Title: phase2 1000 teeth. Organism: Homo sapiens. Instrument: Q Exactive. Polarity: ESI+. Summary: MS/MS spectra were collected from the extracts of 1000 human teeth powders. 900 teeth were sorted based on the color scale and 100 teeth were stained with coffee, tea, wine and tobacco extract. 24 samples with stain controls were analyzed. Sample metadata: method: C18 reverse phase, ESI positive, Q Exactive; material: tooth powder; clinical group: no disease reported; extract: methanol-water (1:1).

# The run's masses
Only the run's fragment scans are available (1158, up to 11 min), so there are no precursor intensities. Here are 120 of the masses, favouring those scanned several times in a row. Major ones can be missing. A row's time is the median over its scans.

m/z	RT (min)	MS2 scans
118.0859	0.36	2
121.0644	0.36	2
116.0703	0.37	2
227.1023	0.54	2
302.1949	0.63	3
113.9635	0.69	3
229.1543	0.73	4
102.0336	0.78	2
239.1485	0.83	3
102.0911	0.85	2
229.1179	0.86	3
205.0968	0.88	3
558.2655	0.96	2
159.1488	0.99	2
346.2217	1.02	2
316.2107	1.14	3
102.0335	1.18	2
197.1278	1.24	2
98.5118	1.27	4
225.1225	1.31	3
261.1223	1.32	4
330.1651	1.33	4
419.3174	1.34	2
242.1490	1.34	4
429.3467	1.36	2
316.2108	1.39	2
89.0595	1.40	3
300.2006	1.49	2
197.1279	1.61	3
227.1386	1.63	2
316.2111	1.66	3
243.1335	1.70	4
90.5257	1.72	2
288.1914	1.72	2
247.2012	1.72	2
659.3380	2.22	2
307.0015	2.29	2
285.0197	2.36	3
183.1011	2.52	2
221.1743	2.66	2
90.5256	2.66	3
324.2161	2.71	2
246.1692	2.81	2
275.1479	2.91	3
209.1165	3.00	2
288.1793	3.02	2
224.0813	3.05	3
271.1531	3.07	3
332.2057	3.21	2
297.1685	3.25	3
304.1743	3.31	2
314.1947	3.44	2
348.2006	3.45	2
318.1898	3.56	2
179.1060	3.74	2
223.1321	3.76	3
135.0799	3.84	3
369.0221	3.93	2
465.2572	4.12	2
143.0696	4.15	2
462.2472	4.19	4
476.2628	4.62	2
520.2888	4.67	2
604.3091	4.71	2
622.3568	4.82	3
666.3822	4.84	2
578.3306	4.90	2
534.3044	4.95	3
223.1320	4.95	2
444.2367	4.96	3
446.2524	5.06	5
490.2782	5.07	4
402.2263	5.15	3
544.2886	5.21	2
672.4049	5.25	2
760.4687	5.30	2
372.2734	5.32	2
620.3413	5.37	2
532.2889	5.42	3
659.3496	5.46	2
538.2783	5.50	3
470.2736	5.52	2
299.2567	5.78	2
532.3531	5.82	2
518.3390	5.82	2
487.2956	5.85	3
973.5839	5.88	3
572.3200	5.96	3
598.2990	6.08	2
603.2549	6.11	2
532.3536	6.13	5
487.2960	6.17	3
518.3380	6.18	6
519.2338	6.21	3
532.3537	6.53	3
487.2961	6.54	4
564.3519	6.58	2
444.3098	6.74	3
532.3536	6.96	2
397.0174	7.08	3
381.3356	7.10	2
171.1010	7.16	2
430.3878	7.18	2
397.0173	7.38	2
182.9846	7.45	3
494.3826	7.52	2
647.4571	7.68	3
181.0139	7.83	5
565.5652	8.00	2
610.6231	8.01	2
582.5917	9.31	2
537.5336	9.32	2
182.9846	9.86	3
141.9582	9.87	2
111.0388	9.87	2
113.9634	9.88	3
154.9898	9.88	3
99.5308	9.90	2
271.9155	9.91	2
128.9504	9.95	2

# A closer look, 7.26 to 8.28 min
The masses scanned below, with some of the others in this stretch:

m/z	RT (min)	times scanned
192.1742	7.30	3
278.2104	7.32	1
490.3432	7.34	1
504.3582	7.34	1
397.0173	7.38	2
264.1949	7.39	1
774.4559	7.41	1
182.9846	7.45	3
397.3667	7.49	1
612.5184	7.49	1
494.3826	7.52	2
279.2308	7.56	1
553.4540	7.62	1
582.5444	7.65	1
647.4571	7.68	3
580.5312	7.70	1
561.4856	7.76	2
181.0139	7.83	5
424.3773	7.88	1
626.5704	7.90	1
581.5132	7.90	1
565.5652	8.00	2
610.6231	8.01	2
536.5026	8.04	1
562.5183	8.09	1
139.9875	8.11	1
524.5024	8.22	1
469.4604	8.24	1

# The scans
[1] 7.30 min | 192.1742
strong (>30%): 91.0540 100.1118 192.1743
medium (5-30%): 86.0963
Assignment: [M]+ of C13H22N; a weak lead is Benzyl-triethylammonium, CC[N+](CC)(CC)Cc1ccccc1 or something close to it. Likely class: Benzene and substituted derivatives.
Possible structures for C13H22N [M]+ (probability):
  Benzyl-triethylammonium, CC[N+](CC)(CC)Cc1ccccc1 (0.37)
  not listed (0.63)
Peak assignments:
  86.0963 C5H12N+
  91.0540 C7H7+
  100.1118 C6H14N+ (C7H8 lost)
  192.1743 C13H22N+ (precursor)

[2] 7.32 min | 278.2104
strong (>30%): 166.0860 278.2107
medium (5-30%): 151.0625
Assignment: 2-Ethylhexyl 4-(dimethylamino)benzoate, CCCCC(CC)COC(=O)c1ccc(N(C)C)cc1; C17H27NO2, [M+H]+. No standard was run. Likely class: Benzene and substituted derivatives.
Possible structures for C17H27NO2 [M+H]+ (probability):
  2-Ethylhexyl 4-(dimethylamino)benzoate, CCCCC(CC)COC(=O)c1ccc(N(C)C)cc1 (0.93)
  not listed (0.07)
Peak assignments:
  151.0625 C8H9NO2+•
  166.0860 C9H12NO2+
  278.2107 C17H28NO2+ (precursor)

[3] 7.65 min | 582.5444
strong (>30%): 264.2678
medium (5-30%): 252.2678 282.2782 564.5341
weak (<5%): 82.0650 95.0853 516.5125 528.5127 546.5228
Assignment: Lipid Cer 36:1;O3 (C36H71NO4, [M+H]+); chains and positions are not fixed.
Peak assignments:
  252.2678 C17H34N+
  264.2678 C18H34N+
  282.2782 C18H36NO+
  564.5341 C36H70NO3+ (H2O lost)

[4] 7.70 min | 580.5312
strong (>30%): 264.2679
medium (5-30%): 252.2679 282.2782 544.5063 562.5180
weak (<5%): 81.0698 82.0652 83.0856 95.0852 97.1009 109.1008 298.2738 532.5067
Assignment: C36H70NO4+; most likely C36H69NO4 as [M+H]+. No structure assigned. Likely class: Fatty Acyls.
Peak assignments:
  81.0698 C6H9+
  252.2679 C17H34N+
  264.2679 C18H34N+
  282.2782 C18H36NO+
  544.5063 C36H66NO2+ (2 H2O lost)
  562.5180 C36H68NO3+ (H2O lost)

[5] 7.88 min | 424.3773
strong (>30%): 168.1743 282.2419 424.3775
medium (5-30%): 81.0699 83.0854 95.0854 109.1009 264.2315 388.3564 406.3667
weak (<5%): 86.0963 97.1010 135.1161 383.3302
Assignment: Composition C26H50NO3+; not identified further.
Peak assignments:
  81.0699 C6H9+
  83.0854 C6H11+
  95.0854 C7H11+
  97.1010 C7H13+
  109.1009 C8H13+
  168.1743 C11H22N+
  264.2315 C17H30NO+
  282.2419 C17H32NO2+
  388.3564 C26H46NO+ (2 H2O lost)
  406.3667 C26H48NO2+ (H2O lost)
  424.3775 C26H50NO3+ (precursor)

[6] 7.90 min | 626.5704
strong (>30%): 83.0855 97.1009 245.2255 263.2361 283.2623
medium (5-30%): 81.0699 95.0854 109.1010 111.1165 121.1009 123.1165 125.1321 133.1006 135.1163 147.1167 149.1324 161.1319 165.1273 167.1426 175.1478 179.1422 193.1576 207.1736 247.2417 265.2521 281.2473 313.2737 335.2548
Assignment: C38H76NO5+; most likely C38H72O5 as [M+NH4]+. No structure assigned. Likely class: Fatty Acyls.
Peak assignments:
  81.0699 C6H9+
  83.0855 C6H11+
  95.0854 C7H11+
  97.1009 C7H13+
  109.1010 C8H13+
  111.1165 C8H15+
  121.1009 C9H13+
  123.1165 C9H15+
  125.1321 C9H17+
  133.1006 C10H13+
  135.1163 C10H15+
  147.1167 C11H15+
  149.1324 C11H17+
  161.1319 C12H17+
  165.1273 C11H17O+
  167.1426 C11H19O+
  175.1478 C13H19+
  179.1422 C12H19O+
  193.1576 C13H21O+
  207.1736 C14H23O+
  245.2255 C18H29+
  247.2417 C18H31+
  263.2361 C18H31O+
  265.2521 C18H33O+
  281.2473 C18H33O2+
  283.2623 C18H35O2+
  313.2737 C19H37O3+

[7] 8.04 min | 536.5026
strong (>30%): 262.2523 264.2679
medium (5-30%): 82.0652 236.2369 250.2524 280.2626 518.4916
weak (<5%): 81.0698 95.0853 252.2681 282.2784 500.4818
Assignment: ceramide; Cer 34:2;O2; C34H65NO3; [M+H]+.
Peak assignments:
  82.0652 C5H8N+
  236.2369 C16H30N+
  250.2524 C17H32N+
  262.2523 C18H32N+
  264.2679 C18H34N+
  280.2626 C18H34NO+
  518.4916 C34H64NO2+ (H2O lost)

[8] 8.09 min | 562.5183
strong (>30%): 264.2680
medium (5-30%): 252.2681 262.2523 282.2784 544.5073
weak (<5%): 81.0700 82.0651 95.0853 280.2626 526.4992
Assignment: Cer 18:1;O2/18:2, C36H67NO3, [M+H]+; ceramide by its class-specific fragments.
Peak assignments:
  82.0651 C5H8N+
  252.2681 C17H34N+
  262.2523 C18H32N+
  264.2680 C18H34N+
  282.2784 C18H36NO+
  544.5073 C36H66NO2+ (H2O lost)

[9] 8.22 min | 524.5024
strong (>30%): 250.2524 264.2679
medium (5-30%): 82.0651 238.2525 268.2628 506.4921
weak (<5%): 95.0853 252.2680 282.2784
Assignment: Lipid: Cer 33:1;O2 (C33H65NO3, [M+H]+).
Peak assignments:
  82.0651 C5H8N+
  238.2525 C16H32N+
  250.2524 C17H32N+
  264.2679 C18H34N+
  268.2628 C17H34NO+
  506.4921 C33H64NO2+ (H2O lost)

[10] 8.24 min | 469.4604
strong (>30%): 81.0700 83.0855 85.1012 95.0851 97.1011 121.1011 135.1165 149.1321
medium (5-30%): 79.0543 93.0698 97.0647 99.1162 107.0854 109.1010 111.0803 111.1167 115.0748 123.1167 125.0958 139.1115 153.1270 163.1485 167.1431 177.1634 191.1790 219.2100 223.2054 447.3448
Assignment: Ion formula probably C30H61O3+. Likely class: Fatty Acyls.
Possible structures for C30H60O3 [M+H]+ (probability):
  methyl (5S)-5-hydroxynonacosanoate, CCCCCCCCCCCCCCCCCCCCCCCCC(O)CCCC(=O)OC (0.08)
  dodecyl 12-hydroxyoctadecanoate, CCCCCCCCCCCCOC(=O)CCCCCCCCCCC(O)CCCCCC (0.07)
  21-hydroxytriacontanoic acid, CCCCCCCCCC(O)CCCCCCCCCCCCCCCCCCCC(=O)O (in silico) (0.03)
  not listed (0.82)
Peak assignments:
  79.0543 C6H7+
  81.0700 C6H9+
  83.0855 C6H11+
  85.1012 C6H13+
  93.0698 C7H9+
  95.0851 C7H11+
  97.0647 C6H9O+
  97.1011 C7H13+
  99.1162 C7H15+
  107.0854 C8H11+
  109.1010 C8H13+
  111.0803 C7H11O+
  111.1167 C8H15+
  115.0748 C6H11O2+
  121.1011 C9H13+
  123.1167 C9H15+
  125.0958 C8H13O+
  135.1165 C10H15+
  139.1115 C9H15O+
  149.1321 C11H17+
  153.1270 C10H17O+
  163.1485 C12H19+
  167.1431 C11H19O+
  177.1634 C13H21+
  191.1790 C14H23+
  219.2100 C16H27+
  223.2054 C15H27O+

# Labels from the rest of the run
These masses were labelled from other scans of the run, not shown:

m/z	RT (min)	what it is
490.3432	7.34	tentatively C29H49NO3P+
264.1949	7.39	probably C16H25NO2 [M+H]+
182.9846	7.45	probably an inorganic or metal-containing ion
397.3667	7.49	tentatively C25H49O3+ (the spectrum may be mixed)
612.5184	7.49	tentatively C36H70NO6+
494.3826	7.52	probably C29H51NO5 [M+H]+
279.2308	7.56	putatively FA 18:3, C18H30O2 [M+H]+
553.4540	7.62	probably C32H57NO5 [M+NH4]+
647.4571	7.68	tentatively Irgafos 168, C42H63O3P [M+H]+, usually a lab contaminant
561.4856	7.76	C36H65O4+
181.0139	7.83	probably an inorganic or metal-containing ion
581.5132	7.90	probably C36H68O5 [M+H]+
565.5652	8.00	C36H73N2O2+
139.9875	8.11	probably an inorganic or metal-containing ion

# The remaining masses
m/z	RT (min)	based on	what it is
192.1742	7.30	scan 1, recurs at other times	tentatively Benzyl-triethylammonium or an isomer, C13H22N [M]+, usually a lab contaminant (perhaps background, or a peak's tail)
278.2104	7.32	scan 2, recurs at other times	2-Ethylhexyl 4-(dimethylamino)benzoate, C17H27NO2 [M+H]+ (perhaps background, or a peak's tail)
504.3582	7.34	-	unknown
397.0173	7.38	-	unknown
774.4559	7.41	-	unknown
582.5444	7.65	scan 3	Cer 36:1;O3, C36H71NO4 [M+H]+
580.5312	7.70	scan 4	probably C36H69NO4 [M+H]+
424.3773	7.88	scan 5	C26H50NO3+
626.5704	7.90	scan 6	probably C38H72O5 [M+NH4]+
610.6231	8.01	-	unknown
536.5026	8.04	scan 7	Cer 34:2;O2, C34H65NO3 [M+H]+
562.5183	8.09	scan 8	Cer 18:1;O2/18:2, C36H67NO3 [M+H]+
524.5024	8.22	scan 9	Cer 33:1;O2, C33H65NO3 [M+H]+
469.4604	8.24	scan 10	tentatively C30H61O3+